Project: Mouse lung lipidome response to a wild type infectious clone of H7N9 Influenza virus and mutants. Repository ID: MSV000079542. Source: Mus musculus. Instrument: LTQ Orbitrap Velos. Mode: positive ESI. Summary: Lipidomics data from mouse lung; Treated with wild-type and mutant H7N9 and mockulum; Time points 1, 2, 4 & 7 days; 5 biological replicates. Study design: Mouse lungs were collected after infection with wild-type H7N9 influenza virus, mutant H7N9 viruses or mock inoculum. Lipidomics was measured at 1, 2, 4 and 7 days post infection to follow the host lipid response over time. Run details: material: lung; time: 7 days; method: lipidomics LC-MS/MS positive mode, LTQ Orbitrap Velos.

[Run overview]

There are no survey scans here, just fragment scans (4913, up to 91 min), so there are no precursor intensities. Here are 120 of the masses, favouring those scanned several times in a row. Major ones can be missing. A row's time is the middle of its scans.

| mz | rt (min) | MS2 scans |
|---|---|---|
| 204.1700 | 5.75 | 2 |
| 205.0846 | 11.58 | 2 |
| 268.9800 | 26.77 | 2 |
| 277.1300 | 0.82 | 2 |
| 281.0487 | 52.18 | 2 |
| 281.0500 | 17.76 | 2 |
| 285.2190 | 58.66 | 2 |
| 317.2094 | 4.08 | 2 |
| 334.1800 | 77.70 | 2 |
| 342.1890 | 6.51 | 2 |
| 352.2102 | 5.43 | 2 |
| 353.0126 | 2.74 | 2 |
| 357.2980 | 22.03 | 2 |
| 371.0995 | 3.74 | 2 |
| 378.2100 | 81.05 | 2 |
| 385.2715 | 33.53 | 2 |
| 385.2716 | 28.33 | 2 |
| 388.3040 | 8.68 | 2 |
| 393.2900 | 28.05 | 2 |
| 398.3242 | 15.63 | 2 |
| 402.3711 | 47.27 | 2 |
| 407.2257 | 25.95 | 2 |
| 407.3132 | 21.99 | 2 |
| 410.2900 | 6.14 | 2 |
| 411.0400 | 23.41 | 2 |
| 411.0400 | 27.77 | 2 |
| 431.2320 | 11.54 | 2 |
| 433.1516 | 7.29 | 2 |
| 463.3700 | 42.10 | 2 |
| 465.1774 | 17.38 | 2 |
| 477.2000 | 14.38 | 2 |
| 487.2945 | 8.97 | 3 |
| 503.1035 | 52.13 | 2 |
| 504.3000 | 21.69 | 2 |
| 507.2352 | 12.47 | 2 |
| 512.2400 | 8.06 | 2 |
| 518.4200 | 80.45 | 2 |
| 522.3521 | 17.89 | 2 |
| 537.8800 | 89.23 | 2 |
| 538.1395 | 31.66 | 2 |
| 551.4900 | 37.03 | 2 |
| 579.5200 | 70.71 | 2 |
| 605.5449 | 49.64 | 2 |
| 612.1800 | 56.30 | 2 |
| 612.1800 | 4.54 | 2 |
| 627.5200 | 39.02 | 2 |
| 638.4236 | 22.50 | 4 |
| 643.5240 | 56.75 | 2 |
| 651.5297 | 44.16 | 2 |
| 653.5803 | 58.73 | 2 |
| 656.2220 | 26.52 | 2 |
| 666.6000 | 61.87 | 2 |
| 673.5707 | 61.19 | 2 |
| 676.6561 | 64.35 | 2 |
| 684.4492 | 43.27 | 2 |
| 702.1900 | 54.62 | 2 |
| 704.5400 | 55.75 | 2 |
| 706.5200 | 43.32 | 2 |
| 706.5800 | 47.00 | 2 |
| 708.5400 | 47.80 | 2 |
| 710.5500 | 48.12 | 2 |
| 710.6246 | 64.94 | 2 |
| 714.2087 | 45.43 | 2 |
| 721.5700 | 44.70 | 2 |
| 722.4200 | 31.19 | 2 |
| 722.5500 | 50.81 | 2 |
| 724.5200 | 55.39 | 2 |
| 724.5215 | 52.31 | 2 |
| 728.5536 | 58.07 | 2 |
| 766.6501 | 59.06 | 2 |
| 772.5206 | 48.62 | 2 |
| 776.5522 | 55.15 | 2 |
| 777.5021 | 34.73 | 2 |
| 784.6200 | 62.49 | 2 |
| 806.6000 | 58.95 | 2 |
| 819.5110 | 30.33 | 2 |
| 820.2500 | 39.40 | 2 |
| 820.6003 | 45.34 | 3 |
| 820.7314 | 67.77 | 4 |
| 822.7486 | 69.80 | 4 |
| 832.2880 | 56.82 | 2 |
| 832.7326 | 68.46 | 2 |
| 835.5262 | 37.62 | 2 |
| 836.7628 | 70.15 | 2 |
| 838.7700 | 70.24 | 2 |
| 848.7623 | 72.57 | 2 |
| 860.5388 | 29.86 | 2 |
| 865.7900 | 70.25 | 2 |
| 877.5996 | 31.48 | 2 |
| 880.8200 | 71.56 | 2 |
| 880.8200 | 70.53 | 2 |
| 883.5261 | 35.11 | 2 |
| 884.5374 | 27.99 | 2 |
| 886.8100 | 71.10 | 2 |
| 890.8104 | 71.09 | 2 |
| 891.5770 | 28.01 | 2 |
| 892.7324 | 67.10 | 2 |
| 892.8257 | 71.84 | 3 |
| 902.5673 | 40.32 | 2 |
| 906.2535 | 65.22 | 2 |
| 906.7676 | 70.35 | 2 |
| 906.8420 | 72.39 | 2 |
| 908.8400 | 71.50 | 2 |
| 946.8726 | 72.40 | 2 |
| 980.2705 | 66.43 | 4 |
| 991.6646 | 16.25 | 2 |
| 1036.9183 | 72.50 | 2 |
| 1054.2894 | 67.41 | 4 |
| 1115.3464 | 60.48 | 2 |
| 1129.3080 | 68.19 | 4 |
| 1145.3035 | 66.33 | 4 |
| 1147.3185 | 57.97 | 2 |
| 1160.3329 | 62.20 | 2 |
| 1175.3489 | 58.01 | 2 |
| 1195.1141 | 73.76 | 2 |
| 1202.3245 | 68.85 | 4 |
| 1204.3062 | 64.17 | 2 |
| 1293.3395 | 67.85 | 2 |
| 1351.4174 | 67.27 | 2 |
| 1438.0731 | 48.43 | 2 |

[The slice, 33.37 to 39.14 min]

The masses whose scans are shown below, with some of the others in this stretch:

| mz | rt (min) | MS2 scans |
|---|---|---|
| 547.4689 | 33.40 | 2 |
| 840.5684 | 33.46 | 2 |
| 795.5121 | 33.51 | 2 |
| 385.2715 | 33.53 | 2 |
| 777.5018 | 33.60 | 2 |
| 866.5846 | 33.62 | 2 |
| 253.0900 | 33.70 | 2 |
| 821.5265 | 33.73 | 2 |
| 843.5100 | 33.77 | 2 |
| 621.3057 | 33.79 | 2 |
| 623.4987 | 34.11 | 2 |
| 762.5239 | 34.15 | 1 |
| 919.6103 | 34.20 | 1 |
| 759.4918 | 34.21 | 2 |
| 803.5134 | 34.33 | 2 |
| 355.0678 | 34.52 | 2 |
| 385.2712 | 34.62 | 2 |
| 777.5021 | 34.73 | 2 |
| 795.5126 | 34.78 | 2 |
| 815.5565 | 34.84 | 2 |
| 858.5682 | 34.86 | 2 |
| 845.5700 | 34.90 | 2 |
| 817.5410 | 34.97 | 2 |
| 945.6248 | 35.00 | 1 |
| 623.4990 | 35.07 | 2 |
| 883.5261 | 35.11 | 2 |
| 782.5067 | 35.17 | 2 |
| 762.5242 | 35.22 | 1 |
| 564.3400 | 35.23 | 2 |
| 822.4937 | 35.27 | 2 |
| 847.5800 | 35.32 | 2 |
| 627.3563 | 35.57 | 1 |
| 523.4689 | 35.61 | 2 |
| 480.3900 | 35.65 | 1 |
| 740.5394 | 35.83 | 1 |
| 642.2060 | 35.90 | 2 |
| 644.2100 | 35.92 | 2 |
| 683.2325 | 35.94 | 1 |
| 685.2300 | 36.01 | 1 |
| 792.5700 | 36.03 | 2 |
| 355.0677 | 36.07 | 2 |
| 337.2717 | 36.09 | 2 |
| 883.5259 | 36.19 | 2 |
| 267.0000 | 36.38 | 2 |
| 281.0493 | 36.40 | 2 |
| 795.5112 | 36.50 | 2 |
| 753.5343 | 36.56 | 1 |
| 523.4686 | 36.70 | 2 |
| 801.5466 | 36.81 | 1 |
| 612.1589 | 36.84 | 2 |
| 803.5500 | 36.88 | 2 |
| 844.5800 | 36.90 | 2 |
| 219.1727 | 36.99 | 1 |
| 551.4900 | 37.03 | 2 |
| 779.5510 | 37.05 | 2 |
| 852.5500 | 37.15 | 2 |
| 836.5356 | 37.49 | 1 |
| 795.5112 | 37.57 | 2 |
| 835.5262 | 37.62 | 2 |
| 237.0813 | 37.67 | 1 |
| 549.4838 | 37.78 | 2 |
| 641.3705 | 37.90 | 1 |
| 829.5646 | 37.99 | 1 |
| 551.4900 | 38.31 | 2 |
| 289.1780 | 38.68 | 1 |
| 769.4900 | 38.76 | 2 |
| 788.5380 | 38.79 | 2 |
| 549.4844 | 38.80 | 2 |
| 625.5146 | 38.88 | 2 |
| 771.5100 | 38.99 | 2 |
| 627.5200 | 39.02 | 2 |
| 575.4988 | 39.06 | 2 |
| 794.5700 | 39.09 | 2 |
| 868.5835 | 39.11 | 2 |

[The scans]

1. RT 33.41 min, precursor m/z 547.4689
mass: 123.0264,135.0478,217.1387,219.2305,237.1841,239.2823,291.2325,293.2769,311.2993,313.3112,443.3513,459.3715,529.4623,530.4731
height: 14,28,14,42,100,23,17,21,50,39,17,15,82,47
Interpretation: Tentative composition C35H63O4+.

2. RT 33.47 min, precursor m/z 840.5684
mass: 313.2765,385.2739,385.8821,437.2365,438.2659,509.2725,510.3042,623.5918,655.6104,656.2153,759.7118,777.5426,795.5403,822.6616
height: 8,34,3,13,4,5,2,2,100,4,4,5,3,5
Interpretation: Tentative composition C46H83NO10P+.

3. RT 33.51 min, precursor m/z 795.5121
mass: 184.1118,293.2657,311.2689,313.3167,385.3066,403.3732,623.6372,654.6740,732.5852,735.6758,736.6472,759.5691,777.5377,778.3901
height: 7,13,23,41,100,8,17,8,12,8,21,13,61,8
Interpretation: The ion is C44H76O10P+. A better scan would help confirm this. Much of the strong signal is not assigned to this ion.

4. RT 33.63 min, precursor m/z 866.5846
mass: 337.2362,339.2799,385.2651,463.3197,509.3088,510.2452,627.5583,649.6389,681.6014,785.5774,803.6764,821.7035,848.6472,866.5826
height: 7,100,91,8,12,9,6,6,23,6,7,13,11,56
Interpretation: Assigned product ions: 510.2452 C22H41NO10P+, 463.3197 C31H43O3+, 337.2362 C20H33O4+. Tentative composition C48H85NO10P+. Estimated probability 0.56.

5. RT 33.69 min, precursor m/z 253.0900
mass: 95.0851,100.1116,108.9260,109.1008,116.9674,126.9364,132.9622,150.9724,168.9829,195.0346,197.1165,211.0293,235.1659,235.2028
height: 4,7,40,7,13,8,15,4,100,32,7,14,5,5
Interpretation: Low-mass fragments fit 109.1008 C8H13+. Formula: undetermined. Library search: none.

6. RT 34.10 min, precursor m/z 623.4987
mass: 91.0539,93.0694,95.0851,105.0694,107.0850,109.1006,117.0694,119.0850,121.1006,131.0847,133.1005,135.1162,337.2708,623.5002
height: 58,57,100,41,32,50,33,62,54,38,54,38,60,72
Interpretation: Assigned product ions: 337.2708 C21H37O3+, 119.0850 C9H11+, 95.0851 C7H11+, 91.0539 C7H7+. Likely formula C41H68O5 ([M+H-H2O]+, ion C41H67O4+). Estimated probability 0.92.

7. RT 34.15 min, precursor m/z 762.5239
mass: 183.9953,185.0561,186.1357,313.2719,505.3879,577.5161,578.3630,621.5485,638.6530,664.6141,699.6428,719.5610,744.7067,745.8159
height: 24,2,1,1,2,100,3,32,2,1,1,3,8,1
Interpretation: [M+H]+ of PS 34:1, C40H76NO10P (rule-based lipid annotation). Sum composition; the individual chains are not resolved.

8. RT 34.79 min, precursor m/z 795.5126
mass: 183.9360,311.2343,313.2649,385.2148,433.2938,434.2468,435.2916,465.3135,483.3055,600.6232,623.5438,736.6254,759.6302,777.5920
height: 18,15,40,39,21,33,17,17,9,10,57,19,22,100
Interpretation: Assigned product ions: 433.2938 C26H41O5+, 385.2148 C27H29O2+. Tentative composition C44H76O10P+.

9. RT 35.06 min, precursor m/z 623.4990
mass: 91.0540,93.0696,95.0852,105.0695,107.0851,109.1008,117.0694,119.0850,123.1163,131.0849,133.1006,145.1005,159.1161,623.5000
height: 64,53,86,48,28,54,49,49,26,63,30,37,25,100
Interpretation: Fragment formulas: 95.0852 C7H11+, 91.0540 C7H7+. The ion is C41H67O4+. Estimated probability 0.98.

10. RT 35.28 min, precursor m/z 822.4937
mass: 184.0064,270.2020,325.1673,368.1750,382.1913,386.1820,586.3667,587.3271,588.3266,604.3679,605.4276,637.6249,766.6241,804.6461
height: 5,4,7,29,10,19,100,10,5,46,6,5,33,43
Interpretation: Likely formula C48H69N3O7 ([M+Na]+, ion C48H69N3NaO7+). A better scan would help confirm this. Estimated probability 0.83.
Structure candidates for C48H69N3O7 [M+Na]+, most likely first:
CC(C)(C)c1cc(Cn2c(=O)n(Cc3cc(C(C)(C)C)c(O)c(C(C)(C)C)c3)c(=O)n(Cc3cc(C(C)(C)C)c(O)c(C(C)(C)CO)c3)c2=O)cc(C(C)(C)C)c1O (in silico) (0.05)
CC(C)(C)c1cc(Cn2c(=O)n(Cc3cc(C(C)(C)C)c(O)c(C(C)(C)C)c3)c(=O)n(C(O)c3cc(C(C)(C)C)c(O)c(C(C)(C)C)c3)c2=O)cc(C(C)(C)C)c1O (in silico) (0.03)
CC(C)(C)c1cc(Cn2c(=O)n(Cc3cc(C(C)(C)C)c(O)c(C(C)(C)C)c3)c(=O)n(Cc3cc(C(C)(C)C)c(O)c(C(C)(C)C)c3O)c2=O)cc(C(C)(C)C)c1O (in silico) (0.03)
other (0.89)

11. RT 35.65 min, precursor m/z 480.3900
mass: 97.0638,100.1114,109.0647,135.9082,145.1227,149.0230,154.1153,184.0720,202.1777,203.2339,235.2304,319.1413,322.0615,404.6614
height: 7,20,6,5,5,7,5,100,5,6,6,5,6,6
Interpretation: Low-mass fragments fit 109.0647 C7H9O+, 100.1114 C6H14N+. Formula: undetermined. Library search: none.

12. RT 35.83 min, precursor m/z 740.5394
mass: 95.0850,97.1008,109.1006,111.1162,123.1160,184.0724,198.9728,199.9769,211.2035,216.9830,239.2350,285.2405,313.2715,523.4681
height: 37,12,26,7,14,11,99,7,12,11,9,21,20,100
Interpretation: Assigned ions: 523.4681 C33H63O4+, 285.2405 C17H33O3+, 109.1006 C8H13+, 95.0850 C7H11+. Tentative composition C38H79NO10P+. Estimated probability 0.62.

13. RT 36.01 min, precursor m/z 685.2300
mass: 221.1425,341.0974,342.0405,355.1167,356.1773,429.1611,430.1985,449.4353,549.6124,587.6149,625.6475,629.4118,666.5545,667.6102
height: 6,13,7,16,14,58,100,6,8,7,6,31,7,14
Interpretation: Likely siloxane background ion. A better scan would help confirm this. Estimated probability 0.93.

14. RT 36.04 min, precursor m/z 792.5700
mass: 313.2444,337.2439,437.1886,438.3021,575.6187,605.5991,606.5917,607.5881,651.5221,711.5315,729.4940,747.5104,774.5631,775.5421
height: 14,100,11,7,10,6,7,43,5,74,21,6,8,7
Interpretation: Fragment formulas: 774.5631 C42H81NO9P+, 711.5315 C41H76O7P+. Tentative composition C42H83NO10P+. Estimated probability 0.66.

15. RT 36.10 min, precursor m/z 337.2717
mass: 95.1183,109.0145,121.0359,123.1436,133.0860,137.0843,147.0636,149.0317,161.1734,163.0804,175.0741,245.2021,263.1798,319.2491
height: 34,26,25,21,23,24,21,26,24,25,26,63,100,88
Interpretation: The ion is C21H37O3+. A better scan would help confirm this. Much of the strong signal is not assigned to this ion.

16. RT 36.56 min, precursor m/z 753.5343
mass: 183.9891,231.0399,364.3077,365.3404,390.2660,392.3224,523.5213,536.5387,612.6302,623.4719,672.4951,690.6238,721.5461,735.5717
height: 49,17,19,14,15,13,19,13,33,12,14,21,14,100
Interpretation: Assigned ions: 672.4951 C37H71NO7P+, 536.5387 C35H70NO2+, 365.3404 C24H45O2+. Tentative composition C38H78N2O10P+.

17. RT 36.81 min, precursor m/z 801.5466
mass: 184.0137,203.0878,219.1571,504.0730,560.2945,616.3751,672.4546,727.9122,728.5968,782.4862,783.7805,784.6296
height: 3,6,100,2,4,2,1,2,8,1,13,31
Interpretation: Tentative composition C48H73N4O6+. This ion alone may not settle the call. Estimated probability 0.74.

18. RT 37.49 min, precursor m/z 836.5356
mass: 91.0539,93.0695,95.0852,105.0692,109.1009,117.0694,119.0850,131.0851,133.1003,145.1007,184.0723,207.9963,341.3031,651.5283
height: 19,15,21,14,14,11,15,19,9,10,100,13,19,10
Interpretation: Fragments: 184.0723 C5H15NO4P+, 131.0851 C10H11+, 95.0852 C7H11+, 91.0539 C7H7+. Likely formula C46H78NO10P ([M+H]+, ion C46H79NO10P+). Estimated probability 0.95.

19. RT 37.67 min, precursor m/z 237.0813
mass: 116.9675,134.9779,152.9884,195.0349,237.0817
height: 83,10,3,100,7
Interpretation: Likely inorganic or metal-containing ion. Estimated probability 0.93.

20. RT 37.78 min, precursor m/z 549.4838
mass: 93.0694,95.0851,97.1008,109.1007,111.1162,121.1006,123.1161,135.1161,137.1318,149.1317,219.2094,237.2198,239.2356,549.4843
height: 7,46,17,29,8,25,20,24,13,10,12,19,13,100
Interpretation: Peaks explained: 237.2198 C16H29O+, 135.1161 C10H15+, 123.1161 C9H15+, 121.1006 C9H13+, 109.1007 C8H13+, 95.0851 C7H11+. Likely formula C35H66O5 ([M+H-H2O]+, ion C35H65O4+). Estimated probability 0.92. Class: Glycerolipids.

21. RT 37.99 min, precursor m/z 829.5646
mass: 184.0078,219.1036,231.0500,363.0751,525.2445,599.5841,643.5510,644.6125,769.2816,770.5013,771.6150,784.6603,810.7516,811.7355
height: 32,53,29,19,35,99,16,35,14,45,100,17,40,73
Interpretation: Tentative composition C44H82N2O10P+.

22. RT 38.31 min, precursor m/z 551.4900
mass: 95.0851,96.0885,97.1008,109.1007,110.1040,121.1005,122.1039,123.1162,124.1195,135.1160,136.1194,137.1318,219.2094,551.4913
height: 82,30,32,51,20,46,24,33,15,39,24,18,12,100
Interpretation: Low-mass fragments fit 135.1160 C10H15+, 123.1162 C9H15+, 121.1005 C9H13+, 109.1007 C8H13+, 95.0851 C7H11+. Formula: undetermined. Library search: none.

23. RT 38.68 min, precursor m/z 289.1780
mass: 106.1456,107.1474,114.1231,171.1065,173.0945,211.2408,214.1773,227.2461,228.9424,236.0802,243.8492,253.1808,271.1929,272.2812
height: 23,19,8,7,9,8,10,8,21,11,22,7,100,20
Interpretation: Tentative composition C18H25O3+. Much of the strong signal is not assigned to this ion.

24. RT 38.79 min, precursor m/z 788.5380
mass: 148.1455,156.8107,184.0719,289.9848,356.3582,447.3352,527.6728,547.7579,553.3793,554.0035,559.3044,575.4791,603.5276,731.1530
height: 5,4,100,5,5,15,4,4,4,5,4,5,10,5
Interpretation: The ion is C42H79NO10P+. Estimated probability 0.91. Class: Glycerophospholipids.

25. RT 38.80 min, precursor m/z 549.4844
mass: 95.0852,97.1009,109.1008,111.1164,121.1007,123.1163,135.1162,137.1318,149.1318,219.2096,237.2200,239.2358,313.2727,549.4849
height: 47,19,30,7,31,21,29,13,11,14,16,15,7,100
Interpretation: Assigned product ions: 135.1162 C10H15+, 123.1163 C9H15+, 121.1007 C9H13+, 109.1008 C8H13+, 97.1009 C7H13+, 95.0852 C7H11+. The ion is C35H65O4+. Estimated probability 0.99. Class: Glycerolipids.

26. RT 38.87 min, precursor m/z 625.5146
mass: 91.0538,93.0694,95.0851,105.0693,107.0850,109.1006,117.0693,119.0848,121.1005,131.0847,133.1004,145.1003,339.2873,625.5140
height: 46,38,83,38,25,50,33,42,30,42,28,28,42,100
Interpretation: Assigned product ions: 339.2873 C21H39O3+, 131.0847 C10H11+, 119.0848 C9H11+, 109.1006 C8H13+, 95.0851 C7H11+, 91.0538 C7H7+. The ion is C41H69O4+. Estimated probability 0.98.

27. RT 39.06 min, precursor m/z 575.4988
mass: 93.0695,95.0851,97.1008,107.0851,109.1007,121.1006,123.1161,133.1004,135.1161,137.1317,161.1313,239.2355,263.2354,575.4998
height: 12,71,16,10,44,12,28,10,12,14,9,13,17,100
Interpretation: Fragment formulas: 263.2354 C18H31O+, 123.1161 C9H15+, 109.1007 C8H13+, 95.0851 C7H11+. The ion is C37H67O4+. Estimated probability 0.99. Class: Glycerolipids.

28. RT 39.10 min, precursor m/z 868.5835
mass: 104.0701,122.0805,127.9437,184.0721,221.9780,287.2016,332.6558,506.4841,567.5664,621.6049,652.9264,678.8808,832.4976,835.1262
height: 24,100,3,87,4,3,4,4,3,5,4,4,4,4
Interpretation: Assigned product ions: 184.0721 C5H15NO4P+, 122.0805 C4H12NO3+, 104.0701 C4H10NO2+. Level 4: C51H83NO8P+.

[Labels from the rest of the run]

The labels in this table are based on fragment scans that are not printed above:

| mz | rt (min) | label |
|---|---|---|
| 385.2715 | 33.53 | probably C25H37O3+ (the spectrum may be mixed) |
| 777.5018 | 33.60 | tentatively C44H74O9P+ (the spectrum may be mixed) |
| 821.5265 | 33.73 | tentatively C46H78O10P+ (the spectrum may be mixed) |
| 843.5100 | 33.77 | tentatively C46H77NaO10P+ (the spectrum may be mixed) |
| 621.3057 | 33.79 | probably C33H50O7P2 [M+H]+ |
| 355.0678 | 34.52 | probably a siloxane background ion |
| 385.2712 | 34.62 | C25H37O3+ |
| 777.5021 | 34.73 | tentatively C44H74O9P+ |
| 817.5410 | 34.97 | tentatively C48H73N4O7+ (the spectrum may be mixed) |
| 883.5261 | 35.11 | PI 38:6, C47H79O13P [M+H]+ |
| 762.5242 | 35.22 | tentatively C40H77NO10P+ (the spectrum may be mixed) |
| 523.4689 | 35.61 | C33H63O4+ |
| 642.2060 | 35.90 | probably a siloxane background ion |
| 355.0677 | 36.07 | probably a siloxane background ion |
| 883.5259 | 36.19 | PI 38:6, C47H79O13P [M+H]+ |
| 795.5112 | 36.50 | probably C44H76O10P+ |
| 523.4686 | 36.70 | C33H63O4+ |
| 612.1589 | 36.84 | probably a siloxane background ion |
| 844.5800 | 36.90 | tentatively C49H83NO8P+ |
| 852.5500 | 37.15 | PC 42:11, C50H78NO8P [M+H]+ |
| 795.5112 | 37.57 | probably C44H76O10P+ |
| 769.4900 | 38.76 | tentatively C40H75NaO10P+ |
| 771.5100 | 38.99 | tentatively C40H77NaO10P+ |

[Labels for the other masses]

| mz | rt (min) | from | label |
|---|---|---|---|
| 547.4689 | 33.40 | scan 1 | tentatively C35H63O4+ |
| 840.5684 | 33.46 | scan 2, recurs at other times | tentatively C46H83NO10P+ (perhaps background, or a peak's tail) |
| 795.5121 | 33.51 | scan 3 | probably C44H76O10P+ (the spectrum may be mixed) |
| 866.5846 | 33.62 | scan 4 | tentatively C48H85NO10P+ |
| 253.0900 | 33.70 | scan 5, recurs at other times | not assigned (perhaps background, or a peak's tail) |
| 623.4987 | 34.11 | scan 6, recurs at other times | probably C41H68O5 [M+H-H2O]+ (perhaps background, or a peak's tail) |
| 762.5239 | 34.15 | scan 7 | PS 34:1, C40H76NO10P [M+H]+ |
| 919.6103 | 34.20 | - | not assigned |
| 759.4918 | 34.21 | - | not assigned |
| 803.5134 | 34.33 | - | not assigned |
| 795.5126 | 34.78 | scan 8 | tentatively C44H76O10P+ |
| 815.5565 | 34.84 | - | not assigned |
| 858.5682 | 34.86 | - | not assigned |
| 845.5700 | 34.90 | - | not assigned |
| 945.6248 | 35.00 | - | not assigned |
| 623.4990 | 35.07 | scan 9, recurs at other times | C41H67O4+ (perhaps background, or a peak's tail) |
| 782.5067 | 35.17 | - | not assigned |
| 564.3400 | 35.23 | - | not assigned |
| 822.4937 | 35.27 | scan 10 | probably C48H69N3O7 [M+Na]+ |
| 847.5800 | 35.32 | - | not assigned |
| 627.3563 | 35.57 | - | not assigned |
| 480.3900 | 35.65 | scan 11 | not assigned |
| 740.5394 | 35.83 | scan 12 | tentatively C38H79NO10P+ |
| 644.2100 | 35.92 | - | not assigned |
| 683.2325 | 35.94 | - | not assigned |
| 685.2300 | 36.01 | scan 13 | probably a siloxane background ion |
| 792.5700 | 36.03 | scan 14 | tentatively C42H83NO10P+ |
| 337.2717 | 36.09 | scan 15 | probably C21H37O3+ (the spectrum may be mixed) |
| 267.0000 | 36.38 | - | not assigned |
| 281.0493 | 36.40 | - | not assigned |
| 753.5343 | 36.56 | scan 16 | tentatively C38H78N2O10P+ |
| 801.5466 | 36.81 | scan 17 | tentatively C48H73N4O6+ |
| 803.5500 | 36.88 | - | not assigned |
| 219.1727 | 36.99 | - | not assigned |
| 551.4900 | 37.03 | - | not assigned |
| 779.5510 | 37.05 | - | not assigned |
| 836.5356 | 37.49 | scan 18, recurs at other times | probably C46H78NO10P [M+H]+ (perhaps background, or a peak's tail) |
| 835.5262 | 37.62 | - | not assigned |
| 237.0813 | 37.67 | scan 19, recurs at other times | probably an inorganic or metal-containing ion (perhaps background, or a peak's tail) |
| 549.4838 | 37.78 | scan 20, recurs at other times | probably C35H66O5 [M+H-H2O]+ (perhaps background, or a peak's tail) |
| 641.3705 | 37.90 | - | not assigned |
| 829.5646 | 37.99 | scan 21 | tentatively C44H82N2O10P+ |
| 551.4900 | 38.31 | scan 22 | not assigned |
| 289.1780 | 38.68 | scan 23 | tentatively C18H25O3+ (the spectrum may be mixed) |
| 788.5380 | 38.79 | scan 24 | C42H79NO10P+ |
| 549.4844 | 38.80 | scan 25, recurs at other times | C35H65O4+ (perhaps background, or a peak's tail) |
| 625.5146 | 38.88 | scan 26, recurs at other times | C41H69O4+ (perhaps background, or a peak's tail) |
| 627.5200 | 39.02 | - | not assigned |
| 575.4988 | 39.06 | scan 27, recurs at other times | C37H67O4+ (perhaps background, or a peak's tail) |
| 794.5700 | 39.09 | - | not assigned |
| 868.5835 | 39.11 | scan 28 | C51H83NO8P+ |